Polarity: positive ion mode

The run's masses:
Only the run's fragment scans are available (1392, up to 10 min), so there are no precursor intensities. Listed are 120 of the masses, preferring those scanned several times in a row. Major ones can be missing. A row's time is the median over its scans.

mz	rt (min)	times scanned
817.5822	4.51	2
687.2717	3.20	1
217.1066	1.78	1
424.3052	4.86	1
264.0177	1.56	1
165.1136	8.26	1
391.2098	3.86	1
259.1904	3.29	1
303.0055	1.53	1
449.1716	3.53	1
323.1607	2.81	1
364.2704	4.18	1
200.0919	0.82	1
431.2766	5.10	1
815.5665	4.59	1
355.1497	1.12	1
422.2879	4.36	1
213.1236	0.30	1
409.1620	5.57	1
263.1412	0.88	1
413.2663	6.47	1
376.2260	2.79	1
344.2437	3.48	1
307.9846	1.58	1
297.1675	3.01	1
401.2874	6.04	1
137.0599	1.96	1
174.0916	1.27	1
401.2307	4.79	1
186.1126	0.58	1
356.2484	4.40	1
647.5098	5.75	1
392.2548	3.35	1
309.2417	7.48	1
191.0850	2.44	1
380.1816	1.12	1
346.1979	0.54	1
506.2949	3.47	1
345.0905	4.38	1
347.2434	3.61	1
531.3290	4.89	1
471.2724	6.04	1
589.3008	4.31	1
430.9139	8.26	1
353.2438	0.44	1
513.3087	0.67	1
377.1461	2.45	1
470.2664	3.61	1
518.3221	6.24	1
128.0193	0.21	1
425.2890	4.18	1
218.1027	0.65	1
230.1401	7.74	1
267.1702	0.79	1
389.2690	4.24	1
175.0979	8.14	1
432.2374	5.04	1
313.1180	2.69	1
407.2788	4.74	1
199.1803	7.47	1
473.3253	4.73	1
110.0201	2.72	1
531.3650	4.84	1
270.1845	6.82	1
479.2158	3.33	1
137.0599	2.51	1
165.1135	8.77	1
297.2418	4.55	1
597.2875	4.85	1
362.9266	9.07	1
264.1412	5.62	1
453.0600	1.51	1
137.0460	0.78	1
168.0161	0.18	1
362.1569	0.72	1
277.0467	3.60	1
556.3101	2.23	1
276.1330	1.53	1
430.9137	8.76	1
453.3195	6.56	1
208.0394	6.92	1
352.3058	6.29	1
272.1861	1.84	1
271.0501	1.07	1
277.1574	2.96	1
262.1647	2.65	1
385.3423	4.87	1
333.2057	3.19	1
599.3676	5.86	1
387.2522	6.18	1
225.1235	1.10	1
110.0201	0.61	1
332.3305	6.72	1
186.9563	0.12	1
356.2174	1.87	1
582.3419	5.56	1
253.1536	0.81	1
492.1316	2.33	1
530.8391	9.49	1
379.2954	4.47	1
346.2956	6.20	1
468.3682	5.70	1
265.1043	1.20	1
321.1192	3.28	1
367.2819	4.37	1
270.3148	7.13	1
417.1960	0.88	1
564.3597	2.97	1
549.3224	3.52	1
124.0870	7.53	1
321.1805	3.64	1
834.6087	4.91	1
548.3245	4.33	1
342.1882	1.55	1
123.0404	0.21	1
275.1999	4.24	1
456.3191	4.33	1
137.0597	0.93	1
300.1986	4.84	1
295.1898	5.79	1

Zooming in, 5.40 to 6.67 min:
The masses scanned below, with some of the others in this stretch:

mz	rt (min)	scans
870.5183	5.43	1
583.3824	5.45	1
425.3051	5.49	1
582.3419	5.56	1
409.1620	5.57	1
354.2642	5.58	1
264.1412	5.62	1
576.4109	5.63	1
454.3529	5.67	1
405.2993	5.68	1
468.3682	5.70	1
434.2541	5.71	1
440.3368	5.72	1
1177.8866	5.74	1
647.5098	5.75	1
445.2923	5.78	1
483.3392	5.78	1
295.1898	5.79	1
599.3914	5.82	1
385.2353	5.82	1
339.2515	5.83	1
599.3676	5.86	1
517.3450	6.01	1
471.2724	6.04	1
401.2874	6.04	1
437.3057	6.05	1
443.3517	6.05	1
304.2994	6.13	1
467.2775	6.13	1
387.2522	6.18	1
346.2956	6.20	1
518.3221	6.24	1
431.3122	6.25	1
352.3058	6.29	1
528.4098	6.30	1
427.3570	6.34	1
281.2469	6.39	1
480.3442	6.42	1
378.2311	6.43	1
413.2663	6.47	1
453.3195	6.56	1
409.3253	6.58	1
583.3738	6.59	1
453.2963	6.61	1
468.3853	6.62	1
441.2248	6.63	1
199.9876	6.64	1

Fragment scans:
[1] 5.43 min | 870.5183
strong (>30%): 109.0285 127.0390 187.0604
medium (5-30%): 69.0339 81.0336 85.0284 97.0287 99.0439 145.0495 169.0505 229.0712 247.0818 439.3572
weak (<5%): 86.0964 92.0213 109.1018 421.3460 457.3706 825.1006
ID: Ion C45H76NO15+, likely [M+NH4]+ of C45H72O15; structure open. Confidence 0.91. Class: Prenol lipids.
Peaks:
439.3572 C30H47O2+
421.3460 C30H45O+
247.0818 C10H15O7+
229.0712 C10H13O6+
187.0604 C8H11O5+
169.0505 C8H9O4+
145.0495 C6H9O4+
127.0390 C6H7O3+
109.1018 C8H13+
109.0285 C6H5O2+
99.0439 C5H7O2+
97.0287 C5H5O2+
85.0284 C4H5O2+
81.0336 C5H5O+
69.0339 C4H5O+

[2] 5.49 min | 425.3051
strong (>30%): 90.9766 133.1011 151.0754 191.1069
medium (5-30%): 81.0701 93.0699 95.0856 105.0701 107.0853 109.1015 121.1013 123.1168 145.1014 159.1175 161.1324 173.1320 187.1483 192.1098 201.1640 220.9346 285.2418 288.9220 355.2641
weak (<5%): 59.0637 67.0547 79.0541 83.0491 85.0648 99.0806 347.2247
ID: The ion is C28H41O3+. Confidence 0.99.
Peaks:
355.2641 C24H35O2+
285.2418 C17H33O3+
201.1640 C15H21+
191.1069 C12H15O2+
187.1483 C14H19+
173.1320 C13H17+
161.1324 C12H17+
159.1175 C12H15+
151.0754 C9H11O2+
145.1014 C11H13+
133.1011 C10H13+
123.1168 C9H15+
121.1013 C9H13+
109.1015 C8H13+
107.0853 C8H11+
105.0701 C8H9+
99.0806 C6H11O+
95.0856 C7H11+
93.0699 C7H9+
83.0491 C5H7O+
81.0701 C6H9+
79.0541 C6H7+
67.0547 C5H7+

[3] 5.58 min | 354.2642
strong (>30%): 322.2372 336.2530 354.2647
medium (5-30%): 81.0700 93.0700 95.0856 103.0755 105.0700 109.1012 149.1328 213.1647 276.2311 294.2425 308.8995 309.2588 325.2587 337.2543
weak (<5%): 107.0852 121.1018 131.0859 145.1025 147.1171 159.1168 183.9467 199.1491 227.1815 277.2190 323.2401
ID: The ion is C20H36NO4+. Confidence 1.00.
Peaks:
354.2647 C20H36NO4+ (precursor)
336.2530 C20H34NO3+
322.2372 C19H32NO3+
294.2425 C18H32NO2+
276.2311 C18H30NO+
159.1168 C12H15+
149.1328 C11H17+
147.1171 C11H15+
131.0859 C10H11+
121.1018 C9H13+
109.1012 C8H13+
107.0852 C8H11+
105.0700 C8H9+
103.0755 C5H11O2+
95.0856 C7H11+
93.0700 C7H9+
81.0700 C6H9+

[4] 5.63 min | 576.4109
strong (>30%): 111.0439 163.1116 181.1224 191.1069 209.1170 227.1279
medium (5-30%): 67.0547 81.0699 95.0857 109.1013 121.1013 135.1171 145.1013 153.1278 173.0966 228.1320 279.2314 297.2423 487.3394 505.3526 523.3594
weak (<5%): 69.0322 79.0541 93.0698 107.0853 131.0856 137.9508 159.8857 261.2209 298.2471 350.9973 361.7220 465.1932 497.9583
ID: Ion C30H58NO9+, likely [M+NH4]+ of C30H54O9; structure open. Confidence 0.97.
Peaks:
505.3526 C30H49O6+
297.2423 C18H33O3+
279.2314 C18H31O2+
261.2209 C18H29O+
227.1279 C12H19O4+
209.1170 C12H17O3+
191.1069 C12H15O2+
181.1224 C11H17O2+
173.0966 C12H13O+
163.1116 C11H15O+
153.1278 C10H17O+
145.1013 C11H13+
135.1171 C10H15+
121.1013 C9H13+
111.0439 C6H7O2+
109.1013 C8H13+
95.0857 C7H11+
93.0698 C7H9+
81.0699 C6H9+
67.0547 C5H7+

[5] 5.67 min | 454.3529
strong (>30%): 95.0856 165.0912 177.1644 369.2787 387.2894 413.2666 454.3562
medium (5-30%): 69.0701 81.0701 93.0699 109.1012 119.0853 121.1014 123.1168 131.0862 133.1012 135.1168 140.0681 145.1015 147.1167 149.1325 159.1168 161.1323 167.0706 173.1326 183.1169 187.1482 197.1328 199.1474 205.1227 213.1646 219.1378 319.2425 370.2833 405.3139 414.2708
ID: Ion C26H48NO5+, likely [M+NH4]+ of C26H44O5; structure open. Confidence 0.92.
Peaks:
454.3562 C26H48NO5+ (precursor)
387.2894 C25H39O3+
369.2787 C25H37O2+
219.1378 C14H19O2+
213.1646 C16H21+
205.1227 C13H17O2+
199.1474 C15H19+
197.1328 C15H17+
187.1482 C14H19+
183.1169 C14H15+
177.1644 C13H21+
173.1326 C13H17+
167.0706 C9H11O3+
165.0912 C10H13O2+
161.1323 C12H17+
159.1168 C12H15+
149.1325 C11H17+
147.1167 C11H15+
145.1015 C11H13+
135.1168 C10H15+
133.1012 C10H13+
131.0862 C10H11+
123.1168 C9H15+
121.1014 C9H13+
119.0853 C9H11+
109.1012 C8H13+
95.0856 C7H11+
93.0699 C7H9+
81.0701 C6H9+
69.0701 C5H9+

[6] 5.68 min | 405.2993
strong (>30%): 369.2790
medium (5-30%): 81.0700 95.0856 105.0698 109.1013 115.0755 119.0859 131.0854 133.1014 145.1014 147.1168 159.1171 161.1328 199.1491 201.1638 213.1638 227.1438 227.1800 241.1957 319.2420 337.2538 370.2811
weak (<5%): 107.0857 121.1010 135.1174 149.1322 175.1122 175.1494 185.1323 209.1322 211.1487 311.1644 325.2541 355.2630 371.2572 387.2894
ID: The ion is C25H41O4+. Confidence 1.00. Class: Steroids and steroid derivatives.
Peaks:
387.2894 C25H39O3+
371.2572 C24H35O3+
369.2790 C25H37O2+
337.2538 C24H33O+
319.2420 C24H31+
241.1957 C18H25+
227.1800 C17H23+
213.1638 C16H21+
201.1638 C15H21+
199.1491 C15H19+
185.1323 C14H17+
161.1328 C12H17+
159.1171 C12H15+
149.1322 C11H17+
147.1168 C11H15+
145.1014 C11H13+
135.1174 C10H15+
133.1014 C10H13+
131.0854 C10H11+
121.1010 C9H13+
119.0859 C9H11+
115.0755 C6H11O2+
109.1013 C8H13+
107.0857 C8H11+
105.0698 C8H9+
95.0856 C7H11+
81.0700 C6H9+

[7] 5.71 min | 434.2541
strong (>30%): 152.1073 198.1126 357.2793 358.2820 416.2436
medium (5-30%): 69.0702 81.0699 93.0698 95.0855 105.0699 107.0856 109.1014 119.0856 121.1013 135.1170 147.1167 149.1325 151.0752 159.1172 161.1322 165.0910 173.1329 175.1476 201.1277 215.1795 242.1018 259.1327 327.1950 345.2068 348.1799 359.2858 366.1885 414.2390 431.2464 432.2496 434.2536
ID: Tentative composition C24H36NO6+. Confidence 0.80.
Peaks:
416.2436 C24H34NO5+
348.1799 C19H26NO5+
345.2068 C21H29O4+
327.1950 C21H27O3+
259.1327 C16H19O3+
242.1018 C11H16NO5+
215.1795 C16H23+
201.1277 C14H17O+
198.1126 C10H16NO3+
175.1476 C13H19+
173.1329 C13H17+
165.0910 C10H13O2+
161.1322 C12H17+
159.1172 C12H15+
152.1073 C9H14NO+
151.0752 C9H11O2+
149.1325 C11H17+
147.1167 C11H15+
135.1170 C10H15+
121.1013 C9H13+
119.0856 C9H11+
109.1014 C8H13+
107.0856 C8H11+
105.0699 C8H9+
95.0855 C7H11+
93.0698 C7H9+
81.0699 C6H9+
69.0702 C5H9+

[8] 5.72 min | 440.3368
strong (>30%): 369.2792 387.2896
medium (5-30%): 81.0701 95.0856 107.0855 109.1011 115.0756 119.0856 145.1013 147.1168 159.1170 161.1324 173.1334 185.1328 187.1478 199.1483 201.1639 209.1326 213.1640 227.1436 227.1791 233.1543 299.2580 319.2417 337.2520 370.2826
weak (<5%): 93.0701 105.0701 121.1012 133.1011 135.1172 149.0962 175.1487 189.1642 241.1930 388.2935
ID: [M+NH4]+ of C25H42O5: Cholic Acid, Methyl Ester, COC(=O)CCC(C)C1CCC2C3C(O)CC4CC(O)CCC4(C)C3CC(O)C12C, or an isomer much like it. Confidence 0.92. Class: Steroids and steroid derivatives.
Chance of each structure for C25H42O5 [M+NH4]+:
Cholic Acid, Methyl Ester, COC(=O)CCC(C)C1CCC2C3C(O)CC4CC(O)CCC4(C)C3CC(O)C12C 0.28
CC(CC(C)C1CCC2C3C(O)CC4CC(O)CCC4(C)C3CC(O)C12C)C(=O)O 0.06
COC(=O)CCC(C)C1CC(O)C2C3C(O)CC4CC(O)CCC4(C)C3CCC12C 0.03
none of these 0.63
Peaks:
387.2896 C25H39O3+
369.2792 C25H37O2+
337.2520 C24H33O+
299.2580 C18H35O3+
233.1543 C15H21O2+
227.1791 C17H23+
227.1436 C16H19O+
213.1640 C16H21+
209.1326 C16H17+
201.1639 C15H21+
199.1483 C15H19+
187.1478 C14H19+
185.1328 C14H17+
173.1334 C13H17+
161.1324 C12H17+
159.1170 C12H15+
147.1168 C11H15+
145.1013 C11H13+
135.1172 C10H15+
133.1011 C10H13+
121.1012 C9H13+
119.0856 C9H11+
115.0756 C6H11O2+
109.1011 C8H13+
107.0855 C8H11+
105.0701 C8H9+
95.0856 C7H11+
93.0701 C7H9+
81.0701 C6H9+

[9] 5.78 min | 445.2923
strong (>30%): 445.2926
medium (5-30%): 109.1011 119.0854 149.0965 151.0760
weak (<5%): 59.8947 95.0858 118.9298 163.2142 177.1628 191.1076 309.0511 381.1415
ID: Appears at about the same time as scan 8, and the two masses fit one molecule, C25H42O5, as [M+NH4]+ there and [M+Na]+ here. So this ion is probably C25H42NaO5+.
Peaks:
445.2926 C25H42NaO5+ (precursor)
191.1076 C12H15O2+
151.0760 C9H11O2+
149.0965 C10H13O+
119.0854 C9H11+
109.1011 C8H13+
95.0858 C7H11+

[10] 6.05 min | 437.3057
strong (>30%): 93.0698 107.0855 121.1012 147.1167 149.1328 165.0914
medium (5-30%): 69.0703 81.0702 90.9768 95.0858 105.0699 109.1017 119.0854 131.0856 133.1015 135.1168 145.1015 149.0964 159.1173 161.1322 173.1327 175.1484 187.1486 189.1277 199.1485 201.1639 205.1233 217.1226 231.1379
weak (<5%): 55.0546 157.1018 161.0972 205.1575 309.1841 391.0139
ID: The ion is C29H41O3+. Confidence 0.99.
Peaks:
309.1841 C21H25O2+
231.1379 C15H19O2+
217.1226 C14H17O2+
205.1233 C13H17O2+
201.1639 C15H21+
199.1485 C15H19+
189.1277 C13H17O+
187.1486 C14H19+
175.1484 C13H19+
173.1327 C13H17+
165.0914 C10H13O2+
161.1322 C12H17+
159.1173 C12H15+
157.1018 C12H13+
149.1328 C11H17+
149.0964 C10H13O+
147.1167 C11H15+
145.1015 C11H13+
135.1168 C10H15+
133.1015 C10H13+
131.0856 C10H11+
121.1012 C9H13+
119.0854 C9H11+
109.1017 C8H13+
107.0855 C8H11+
105.0699 C8H9+
95.0858 C7H11+
93.0698 C7H9+
81.0702 C6H9+
69.0703 C5H9+

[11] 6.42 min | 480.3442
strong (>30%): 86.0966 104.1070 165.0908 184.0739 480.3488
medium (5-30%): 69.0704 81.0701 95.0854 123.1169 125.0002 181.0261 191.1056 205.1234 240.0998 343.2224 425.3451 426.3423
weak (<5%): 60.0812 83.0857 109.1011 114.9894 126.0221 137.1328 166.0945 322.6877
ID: Ion C24H51NO6P+, likely [M+H]+ of C24H50NO6P; structure open. Confidence 0.97. Class: Glycerophospholipids.
Peaks:
480.3488 C24H51NO6P+ (precursor)
240.0998 C8H19NO5P+
205.1234 C13H17O2+
184.0739 C5H15NO4P+
181.0261 C5H10O5P+
165.0908 C10H13O2+
137.1328 C10H17+
125.0002 C2H6O4P+
123.1169 C9H15+
104.1070 C5H14NO+
95.0854 C7H11+
86.0966 C5H12N+
81.0701 C6H9+
69.0704 C5H9+

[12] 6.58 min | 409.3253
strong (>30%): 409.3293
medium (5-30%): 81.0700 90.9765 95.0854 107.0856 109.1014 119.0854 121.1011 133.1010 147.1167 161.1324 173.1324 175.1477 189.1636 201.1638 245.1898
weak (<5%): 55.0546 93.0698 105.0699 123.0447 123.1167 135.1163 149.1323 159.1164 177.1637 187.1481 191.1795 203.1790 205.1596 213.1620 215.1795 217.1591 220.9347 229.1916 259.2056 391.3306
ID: Low-mass fragments fit 173.1324 C13H17+, 161.1324 C12H17+, 159.1164 C12H15+, 149.1323 C11H17+, 147.1167 C11H15+, 135.1163 C10H15+, 133.1010 C10H13+, 123.1167 C9H15+, 123.0447 C7H7O2+, 121.1011 C9H13+, 119.0854 C9H11+, 109.1014 C8H13+, 107.0856 C8H11+, 105.0699 C8H9+, 95.0854 C7H11+, 93.0698 C7H9+, 81.0700 C6H9+, 55.0546 C4H7+. Ranked ion formulas (unconfirmed): C24H45N2OS+ 0.17. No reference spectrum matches.

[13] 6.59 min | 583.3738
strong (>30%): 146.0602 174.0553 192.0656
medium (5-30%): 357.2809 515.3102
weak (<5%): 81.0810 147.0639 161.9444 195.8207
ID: Ion C34H51N2O6+, likely [M+NH4]+ of C34H47NO6; structure open. Confidence 0.82. Class: Steroids and steroid derivatives.
Chance of each structure for C34H47NO6 [M+NH4]+:
CC(CCC(=O)O)C1CCC2C3C(O)CC4CC(OC(=O)CC5C(=O)Nc6ccccc65)CCC4(C)C3CCC12C (in silico) 0.13
CC(CCC(=O)O)C1CCC2C3CC(O)C4CC(OC(=O)CC5C(=O)Nc6ccccc65)CCC4(C)C3CCC12C (in silico) 0.07
none of these 0.80
Peaks:
515.3102 C29H43N2O6+
357.2809 C24H37O2+
192.0656 C10H10NO3+
174.0553 C10H8NO2+
146.0602 C9H8NO+

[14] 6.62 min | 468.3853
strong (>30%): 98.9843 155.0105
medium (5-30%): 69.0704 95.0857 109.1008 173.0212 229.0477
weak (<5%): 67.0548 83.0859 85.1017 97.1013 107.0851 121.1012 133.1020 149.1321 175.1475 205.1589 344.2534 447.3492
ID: Low-mass fragments fit 109.1008 C8H13+, 95.0857 C7H11+, 69.0704 C5H9+. No confident formula. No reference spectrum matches.

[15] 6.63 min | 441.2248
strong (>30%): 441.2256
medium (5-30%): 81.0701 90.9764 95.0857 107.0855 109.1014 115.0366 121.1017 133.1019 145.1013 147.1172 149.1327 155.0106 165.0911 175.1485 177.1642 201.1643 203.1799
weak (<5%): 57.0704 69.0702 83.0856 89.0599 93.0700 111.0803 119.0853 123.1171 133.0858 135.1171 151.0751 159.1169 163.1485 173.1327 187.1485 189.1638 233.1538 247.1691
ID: Ion C24H34NaO6+, likely [M+Na]+ of C24H34O6; structure open. Confidence 0.78. Class: Prenol lipids. This ion alone may not settle the call.
Peaks:
441.2256 C24H34NaO6+ (precursor)
247.1691 C16H23O2+
233.1538 C15H21O2+
203.1799 C15H23+
201.1643 C15H21+
189.1638 C14H21+
187.1485 C14H19+
177.1642 C13H21+
175.1485 C13H19+
173.1327 C13H17+
165.0911 C10H13O2+
163.1485 C12H19+
159.1169 C12H15+
151.0751 C9H11O2+
149.1327 C11H17+
147.1172 C11H15+
145.1013 C11H13+
135.1171 C10H15+
133.1019 C10H13+
123.1171 C9H15+
121.1017 C9H13+
119.0853 C9H11+
115.0366 C3H8NaO3+
111.0803 C7H11O+
109.1014 C8H13+
107.0855 C8H11+
95.0857 C7H11+
93.0700 C7H9+
83.0856 C6H11+
81.0701 C6H9+
69.0702 C5H9+
57.0704 C4H9+

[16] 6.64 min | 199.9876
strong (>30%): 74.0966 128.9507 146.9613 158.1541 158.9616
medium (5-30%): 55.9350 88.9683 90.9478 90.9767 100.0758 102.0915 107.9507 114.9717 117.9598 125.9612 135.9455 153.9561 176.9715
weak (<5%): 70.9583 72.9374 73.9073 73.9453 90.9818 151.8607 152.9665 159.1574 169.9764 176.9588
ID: Reads as iron adduct ion (FeC5H8N2O3+). Confidence 0.93.

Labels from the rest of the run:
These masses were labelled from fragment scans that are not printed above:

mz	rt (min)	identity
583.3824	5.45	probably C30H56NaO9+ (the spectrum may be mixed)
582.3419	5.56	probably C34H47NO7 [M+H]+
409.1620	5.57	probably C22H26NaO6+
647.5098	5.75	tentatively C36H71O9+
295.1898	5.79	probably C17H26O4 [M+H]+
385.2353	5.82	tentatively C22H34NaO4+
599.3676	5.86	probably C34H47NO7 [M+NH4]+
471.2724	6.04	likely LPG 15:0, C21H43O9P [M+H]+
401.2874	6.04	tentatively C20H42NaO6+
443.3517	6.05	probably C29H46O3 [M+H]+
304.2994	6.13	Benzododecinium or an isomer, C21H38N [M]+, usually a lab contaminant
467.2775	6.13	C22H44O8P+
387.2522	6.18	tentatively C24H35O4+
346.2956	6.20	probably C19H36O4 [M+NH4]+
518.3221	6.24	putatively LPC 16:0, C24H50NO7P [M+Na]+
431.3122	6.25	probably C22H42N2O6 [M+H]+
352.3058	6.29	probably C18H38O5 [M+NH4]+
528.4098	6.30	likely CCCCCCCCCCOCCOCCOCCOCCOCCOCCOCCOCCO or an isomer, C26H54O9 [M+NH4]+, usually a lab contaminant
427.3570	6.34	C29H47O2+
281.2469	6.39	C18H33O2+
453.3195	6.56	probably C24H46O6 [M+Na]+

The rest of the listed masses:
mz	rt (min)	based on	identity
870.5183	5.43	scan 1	probably C45H72O15 [M+NH4]+
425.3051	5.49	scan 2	C28H41O3+
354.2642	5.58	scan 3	C20H36NO4+
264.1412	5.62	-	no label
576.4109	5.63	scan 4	probably C30H54O9 [M+NH4]+
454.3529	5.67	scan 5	probably C26H44O5 [M+NH4]+
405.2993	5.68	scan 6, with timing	probably [M+H-H2O]+ of the molecule that gives 440.3368 (Cholic Acid, Methyl Ester or an isomer)
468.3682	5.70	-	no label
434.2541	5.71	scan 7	tentatively C24H36NO6+
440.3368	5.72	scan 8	Cholic Acid, Methyl Ester or an isomer, C25H42O5 [M+NH4]+
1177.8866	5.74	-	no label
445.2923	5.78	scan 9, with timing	probably [M+Na]+ of the molecule that gives 440.3368 (Cholic Acid, Methyl Ester or an isomer)
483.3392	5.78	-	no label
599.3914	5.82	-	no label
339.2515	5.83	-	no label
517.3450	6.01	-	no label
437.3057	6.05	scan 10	C29H41O3+
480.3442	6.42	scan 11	probably C24H50NO6P [M+H]+
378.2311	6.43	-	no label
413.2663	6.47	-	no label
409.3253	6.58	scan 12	no label
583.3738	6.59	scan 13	probably C34H47NO6 [M+NH4]+
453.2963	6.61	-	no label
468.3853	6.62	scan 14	no label
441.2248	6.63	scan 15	probably C24H34O6 [M+Na]+
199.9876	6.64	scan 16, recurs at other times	probably an iron adduct ion (perhaps background, or a peak's tail)

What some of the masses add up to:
- At 5.72 min, 3 masses probably come from one molecule, Cholic Acid, Methyl Ester or an isomer (C25H42O5): 440.3368 [M+NH4]+, 445.2923 [M+Na]+ and 405.2993 [M+H-H2O]+.